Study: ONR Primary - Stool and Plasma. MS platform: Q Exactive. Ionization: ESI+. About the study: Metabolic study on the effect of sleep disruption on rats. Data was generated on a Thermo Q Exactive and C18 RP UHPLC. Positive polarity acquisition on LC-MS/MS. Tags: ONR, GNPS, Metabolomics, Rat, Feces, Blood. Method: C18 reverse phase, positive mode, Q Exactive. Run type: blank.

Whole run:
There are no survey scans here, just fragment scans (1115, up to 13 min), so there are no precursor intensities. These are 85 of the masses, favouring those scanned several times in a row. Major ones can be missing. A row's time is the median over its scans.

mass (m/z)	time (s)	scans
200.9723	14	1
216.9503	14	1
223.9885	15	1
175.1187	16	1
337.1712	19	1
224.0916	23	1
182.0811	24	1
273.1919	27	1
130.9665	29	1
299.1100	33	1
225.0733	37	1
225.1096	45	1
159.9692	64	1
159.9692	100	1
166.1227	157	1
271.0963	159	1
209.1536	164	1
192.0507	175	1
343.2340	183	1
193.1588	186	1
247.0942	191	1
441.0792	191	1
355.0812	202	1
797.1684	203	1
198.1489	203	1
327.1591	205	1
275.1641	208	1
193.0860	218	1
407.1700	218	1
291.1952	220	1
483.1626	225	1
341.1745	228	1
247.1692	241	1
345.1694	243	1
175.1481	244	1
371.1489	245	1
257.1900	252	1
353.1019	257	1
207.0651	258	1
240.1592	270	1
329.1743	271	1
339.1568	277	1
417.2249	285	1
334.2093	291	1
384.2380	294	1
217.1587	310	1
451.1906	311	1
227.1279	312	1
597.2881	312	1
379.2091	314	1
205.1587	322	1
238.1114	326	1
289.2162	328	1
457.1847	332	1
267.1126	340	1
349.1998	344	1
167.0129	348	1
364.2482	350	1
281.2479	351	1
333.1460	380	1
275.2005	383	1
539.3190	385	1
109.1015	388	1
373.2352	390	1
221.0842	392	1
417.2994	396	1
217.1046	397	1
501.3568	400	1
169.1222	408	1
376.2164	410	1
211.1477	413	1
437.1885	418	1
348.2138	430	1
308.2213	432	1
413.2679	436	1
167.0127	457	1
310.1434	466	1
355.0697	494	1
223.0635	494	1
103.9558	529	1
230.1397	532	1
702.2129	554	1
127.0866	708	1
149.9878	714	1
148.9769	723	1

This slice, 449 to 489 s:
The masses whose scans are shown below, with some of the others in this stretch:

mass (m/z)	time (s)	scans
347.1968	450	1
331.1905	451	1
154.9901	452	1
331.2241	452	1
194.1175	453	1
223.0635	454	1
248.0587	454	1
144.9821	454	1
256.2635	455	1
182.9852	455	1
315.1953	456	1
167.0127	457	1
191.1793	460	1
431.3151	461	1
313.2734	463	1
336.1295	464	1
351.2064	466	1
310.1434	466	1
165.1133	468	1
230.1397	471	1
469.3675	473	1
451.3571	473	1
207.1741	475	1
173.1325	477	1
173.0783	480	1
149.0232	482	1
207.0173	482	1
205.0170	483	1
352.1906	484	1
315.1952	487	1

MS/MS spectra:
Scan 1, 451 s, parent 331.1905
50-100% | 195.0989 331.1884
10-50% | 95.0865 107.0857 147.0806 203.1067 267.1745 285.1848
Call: The ion is C20H27O4+.
Assigned peaks:
m/z 331.1884 precursor
m/z 285.1848 C19H25O2+ (CH2O2 lost)
m/z 267.1745 C19H23O+ (CH2O2 + H2O lost)
m/z 203.1067 C13H15O2+
m/z 147.0806 C10H11O+
m/z 107.0857 C8H11+
m/z 95.0865 C7H11+

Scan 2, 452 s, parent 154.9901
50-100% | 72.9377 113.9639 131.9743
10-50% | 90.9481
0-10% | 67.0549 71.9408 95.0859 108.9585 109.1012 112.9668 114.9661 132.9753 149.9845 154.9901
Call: Reads as inorganic or metal-containing ion.

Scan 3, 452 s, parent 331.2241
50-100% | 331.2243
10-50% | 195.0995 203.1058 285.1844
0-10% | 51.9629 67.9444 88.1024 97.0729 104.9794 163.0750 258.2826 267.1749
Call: Ion formula probably C19H32NaO3+. This ion alone may not settle the call.

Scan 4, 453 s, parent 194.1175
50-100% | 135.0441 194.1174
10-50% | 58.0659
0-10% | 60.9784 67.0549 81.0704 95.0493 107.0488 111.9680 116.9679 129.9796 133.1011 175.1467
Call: [M]+ of C11H16NO2; best candidate, uncertain: (4-carboxyphenyl)methyl-trimethylazanium, C[N+](C)(C)Cc1ccc(C(=O)O)cc1.
Candidates for C11H16NO2 [M]+, with the chance of each:
(4-carboxyphenyl)methyl-trimethylazanium, C[N+](C)(C)Cc1ccc(C(=O)O)cc1 57%
(3-carboxyphenyl)methyl-trimethylazanium, C[N+](C)(C)Cc1cccc(C(=O)O)c1 6%
not listed 37%
Assigned peaks:
m/z 194.1174 precursor
m/z 135.0441 C8H7O2+ (C3H9N lost)
m/z 133.1011 C10H13+ (CH3NO2 lost)
m/z 107.0488 C7H7O+ (C4H9NO lost)
m/z 95.0493 C6H7O+ (C5H9NO lost)
m/z 81.0704 C6H9+
m/z 67.0549 C5H7+
m/z 58.0659 C3H8N+

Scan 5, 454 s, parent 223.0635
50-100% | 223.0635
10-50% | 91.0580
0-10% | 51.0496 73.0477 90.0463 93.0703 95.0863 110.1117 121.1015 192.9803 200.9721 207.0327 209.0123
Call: Reads as inorganic or metal-containing ion. This scan alone may not settle the call.

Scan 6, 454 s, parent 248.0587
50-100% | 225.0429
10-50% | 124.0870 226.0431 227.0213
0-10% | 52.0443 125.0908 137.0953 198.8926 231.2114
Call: Reads as siloxane background ion.

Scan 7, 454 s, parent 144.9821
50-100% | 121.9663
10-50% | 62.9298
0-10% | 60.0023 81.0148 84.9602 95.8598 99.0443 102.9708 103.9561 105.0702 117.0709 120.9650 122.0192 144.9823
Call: Reads as inorganic or metal-containing ion.

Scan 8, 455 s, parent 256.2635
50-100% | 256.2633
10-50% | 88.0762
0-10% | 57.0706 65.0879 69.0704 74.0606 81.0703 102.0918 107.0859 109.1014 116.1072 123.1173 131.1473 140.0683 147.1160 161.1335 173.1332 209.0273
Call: [M+H]+ of C16H33NO; probably Palmitamide, CCCCCCCCCCCCCCCC(N)=O or a near isomer. Class: Fatty Acyls.
Assigned peaks:
m/z 256.2633 precursor
m/z 123.1173 C9H15+
m/z 116.1072 C6H14NO+
m/z 109.1014 C8H13+
m/z 107.0859 C8H11+
m/z 102.0918 C5H12NO+
m/z 88.0762 C4H10NO+
m/z 81.0703 C6H9+
m/z 74.0606 C3H8NO+
m/z 69.0704 C5H9+
m/z 57.0706 C4H9+

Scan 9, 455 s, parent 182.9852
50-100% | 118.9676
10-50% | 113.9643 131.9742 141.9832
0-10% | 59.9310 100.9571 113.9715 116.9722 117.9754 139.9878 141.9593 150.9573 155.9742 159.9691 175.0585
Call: Reads as inorganic or metal-containing ion.

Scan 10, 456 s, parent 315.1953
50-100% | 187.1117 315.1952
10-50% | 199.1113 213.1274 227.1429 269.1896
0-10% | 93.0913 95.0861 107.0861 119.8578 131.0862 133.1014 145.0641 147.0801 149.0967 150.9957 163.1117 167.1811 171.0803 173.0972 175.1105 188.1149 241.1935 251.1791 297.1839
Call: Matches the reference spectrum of 1,4a-dimethyl-9-oxo-7-propan-2-yl-3,4,10,10a-tetrahydro-2H-phenanthrene-1-carboxylic acid. Formula C20H26O3, ion [M+H]+, structure CC(C)c1ccc2c(c1)C(=O)CC1C(C)(C(=O)O)CCCC21C.
Assigned peaks:
m/z 315.1952 precursor
m/z 269.1896 C19H25O+ (CH2O2 lost)
m/z 251.1791 C19H23+ (CH2O2 + H2O lost)
m/z 227.1429 C16H19O+ (C4H8O2 lost)
m/z 213.1274 C15H17O+
m/z 199.1113 C14H15O+
m/z 187.1117 C13H15O+
m/z 173.0972 C12H13O+
m/z 171.0803 C12H11O+
m/z 147.0801 C10H11O+
m/z 145.0641 C10H9O+
m/z 131.0862 C10H11+

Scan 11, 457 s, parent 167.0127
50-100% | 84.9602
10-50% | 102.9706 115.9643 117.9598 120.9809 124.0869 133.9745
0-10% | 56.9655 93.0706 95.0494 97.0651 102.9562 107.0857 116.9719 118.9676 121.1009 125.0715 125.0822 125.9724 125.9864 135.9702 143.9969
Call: Reads as inorganic or metal-containing ion.

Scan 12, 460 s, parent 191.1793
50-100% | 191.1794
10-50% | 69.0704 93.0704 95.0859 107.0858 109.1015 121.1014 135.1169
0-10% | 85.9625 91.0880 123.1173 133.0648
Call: The ion is C14H23+.
Assigned peaks:
m/z 191.1794 precursor
m/z 135.1169 C10H15+ (C4H8 lost)
m/z 123.1173 C9H15+ (C5H8 lost)
m/z 121.1014 C9H13+ (C5H10 lost)
m/z 109.1015 C8H13+ (C6H10 lost)
m/z 107.0858 C8H11+ (C6H12 lost)
m/z 95.0859 C7H11+ (C7H12 lost)
m/z 93.0704 C7H9+ (C7H14 lost)
m/z 69.0704 C5H9+

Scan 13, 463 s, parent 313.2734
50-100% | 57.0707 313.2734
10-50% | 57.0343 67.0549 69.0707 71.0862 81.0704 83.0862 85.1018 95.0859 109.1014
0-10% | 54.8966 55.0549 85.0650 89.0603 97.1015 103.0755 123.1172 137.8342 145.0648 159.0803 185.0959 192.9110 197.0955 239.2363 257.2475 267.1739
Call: Lipid MG 16:0 (C19H38O4, [M+H-H2O]+); chains and positions are not fixed.
Assigned peaks:
m/z 313.2734 precursor
m/z 257.2475 C16H33O2+ (C3H4O lost)
m/z 123.1172 C9H15+
m/z 109.1014 C8H13+
m/z 103.0755 C5H11O2+
m/z 97.1015 C7H13+
m/z 95.0859 C7H11+
m/z 85.1018 C6H13+
m/z 85.0650 C5H9O+
m/z 83.0862 C6H11+
m/z 81.0704 C6H9+
m/z 71.0862 C5H11+
m/z 69.0707 C5H9+
m/z 67.0549 C5H7+
m/z 57.0707 C4H9+
m/z 57.0343 C3H5O+
m/z 55.0549 C4H7+

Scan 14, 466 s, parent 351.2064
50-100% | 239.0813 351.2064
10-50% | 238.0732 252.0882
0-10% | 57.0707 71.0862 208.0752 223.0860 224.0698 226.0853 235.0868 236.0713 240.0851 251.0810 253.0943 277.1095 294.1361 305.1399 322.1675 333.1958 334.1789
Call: [M+H]+ of C22H26N2O2; probably 1,4-Bis(butylamino)anthracene-9,10-dione, CCCCNc1ccc(NCCCC)c2c1C(=O)c1ccccc1C2=O or a near isomer. Class: Anthracenes.
Candidates for C22H26N2O2 [M+H]+, with the chance of each:
1,4-Bis(butylamino)anthracene-9,10-dione, CCCCNc1ccc(NCCCC)c2c1C(=O)c1ccccc1C2=O 17%
1-amino-4-(octylamino)anthracene-9,10-dione, CCCCCCCCNc1ccc(N)c2c1C(=O)c1ccccc1C2=O 16%
not listed 67%
Assigned peaks:
m/z 351.2064 precursor
m/z 239.0813 C14H11N2O2+
m/z 238.0732 C14H10N2O2+•
m/z 71.0862 C5H11+
m/z 57.0707 C4H9+

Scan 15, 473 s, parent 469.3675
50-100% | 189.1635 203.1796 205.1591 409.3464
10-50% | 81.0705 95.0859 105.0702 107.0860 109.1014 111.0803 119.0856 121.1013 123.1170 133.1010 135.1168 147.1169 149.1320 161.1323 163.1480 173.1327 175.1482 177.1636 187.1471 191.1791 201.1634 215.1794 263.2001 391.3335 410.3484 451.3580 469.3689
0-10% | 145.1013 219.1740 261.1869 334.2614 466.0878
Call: Ion C31H49O3+, likely [M+H]+ of C31H48O3; structure open. Class: Prenol lipids.
Assigned peaks:
m/z 469.3689 precursor
m/z 451.3580 C31H47O2+ (H2O lost)
m/z 409.3464 C29H45O+ (C2H4O2 lost)
m/z 219.1740 C15H23O+
m/z 215.1794 C16H23+
m/z 205.1591 C14H21O+
m/z 203.1796 C15H23+
m/z 201.1634 C15H21+
m/z 191.1791 C14H23+
m/z 189.1635 C14H21+
m/z 177.1636 C13H21+
m/z 175.1482 C13H19+
m/z 173.1327 C13H17+
m/z 163.1480 C12H19+
m/z 161.1323 C12H17+
m/z 149.1320 C11H17+
m/z 147.1169 C11H15+
m/z 145.1013 C11H13+
m/z 135.1168 C10H15+
m/z 133.1010 C10H13+
m/z 123.1170 C9H15+
m/z 121.1013 C9H13+
m/z 119.0856 C9H11+
m/z 111.0803 C7H11O+
m/z 109.1014 C8H13+
m/z 107.0860 C8H11+
m/z 105.0702 C8H9+
m/z 95.0859 C7H11+
m/z 81.0705 C6H9+

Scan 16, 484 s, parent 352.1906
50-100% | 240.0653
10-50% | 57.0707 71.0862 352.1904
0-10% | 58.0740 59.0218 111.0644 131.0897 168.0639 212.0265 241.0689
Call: The ion is C22H26NO3+.
Assigned peaks:
m/z 352.1904 precursor
m/z 240.0653 C14H10NO3+
m/z 71.0862 C5H11+
m/z 57.0707 C4H9+

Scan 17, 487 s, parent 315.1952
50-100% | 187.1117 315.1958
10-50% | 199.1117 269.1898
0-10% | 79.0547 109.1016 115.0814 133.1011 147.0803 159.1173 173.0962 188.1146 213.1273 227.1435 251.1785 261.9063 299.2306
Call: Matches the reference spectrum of 1,4a-dimethyl-9-oxo-7-propan-2-yl-3,4,10,10a-tetrahydro-2H-phenanthrene-1-carboxylic acid. Formula C20H26O3, ion [M+H]+, structure CC(C)c1ccc2c(c1)C(=O)CC1C(C)(C(=O)O)CCCC21C.
Assigned peaks:
m/z 315.1958 precursor
m/z 269.1898 C19H25O+ (CH2O2 lost)
m/z 227.1435 C16H19O+ (C4H8O2 lost)
m/z 213.1273 C15H17O+
m/z 199.1117 C14H15O+
m/z 187.1117 C13H15O+
m/z 173.0962 C12H13O+
m/z 147.0803 C10H11O+

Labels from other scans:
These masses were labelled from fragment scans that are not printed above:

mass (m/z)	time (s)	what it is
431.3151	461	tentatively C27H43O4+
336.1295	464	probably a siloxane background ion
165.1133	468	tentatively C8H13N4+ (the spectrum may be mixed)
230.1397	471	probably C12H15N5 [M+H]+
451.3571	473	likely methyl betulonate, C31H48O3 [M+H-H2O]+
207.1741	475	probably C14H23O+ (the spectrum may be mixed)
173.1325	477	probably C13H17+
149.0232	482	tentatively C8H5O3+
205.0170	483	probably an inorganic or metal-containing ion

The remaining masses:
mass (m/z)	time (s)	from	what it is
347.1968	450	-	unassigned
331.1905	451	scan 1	C20H27O4+
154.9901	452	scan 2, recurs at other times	probably an inorganic or metal-containing ion (perhaps background, or a peak's tail)
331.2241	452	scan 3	tentatively C19H32NaO3+
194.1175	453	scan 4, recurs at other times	tentatively (4-carboxyphenyl)methyl-trimethylazanium, C11H16NO2 [M]+, usually a lab contaminant (perhaps background, or a peak's tail)
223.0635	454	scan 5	probably an inorganic or metal-containing ion
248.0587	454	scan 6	probably a siloxane background ion
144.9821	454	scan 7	probably an inorganic or metal-containing ion
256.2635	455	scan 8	likely Palmitamide or an isomer, C16H33NO [M+H]+, usually a lab contaminant
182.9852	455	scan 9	probably an inorganic or metal-containing ion
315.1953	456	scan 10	putatively 1,4a-dimethyl-9-oxo-7-propan-2-yl-3,4,10,10a-tetrahydro-2H-phenanthrene-1-carboxylic acid, C20H26O3 [M+H]+
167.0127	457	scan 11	probably an inorganic or metal-containing ion
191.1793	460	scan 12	C14H23+
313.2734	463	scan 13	MG 16:0, C19H38O4 [M+H-H2O]+
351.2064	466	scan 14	likely 1,4-Bis(butylamino)anthracene-9,10-dione or an isomer, C22H26N2O2 [M+H]+, usually a lab contaminant
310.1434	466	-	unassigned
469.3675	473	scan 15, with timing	probably [M+H]+ of the molecule that gives 451.3571 (likely methyl betulonate)
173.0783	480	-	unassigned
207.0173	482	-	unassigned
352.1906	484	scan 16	C22H26NO3+
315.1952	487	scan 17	putatively 1,4a-dimethyl-9-oxo-7-propan-2-yl-3,4,10,10a-tetrahydro-2H-phenanthrene-1-carboxylic acid, C20H26O3 [M+H]+

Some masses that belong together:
- At 473 s, 2 masses probably come from one molecule, likely methyl betulonate (C31H48O3): 451.3571 [M+H-H2O]+ and 469.3675 [M+H]+.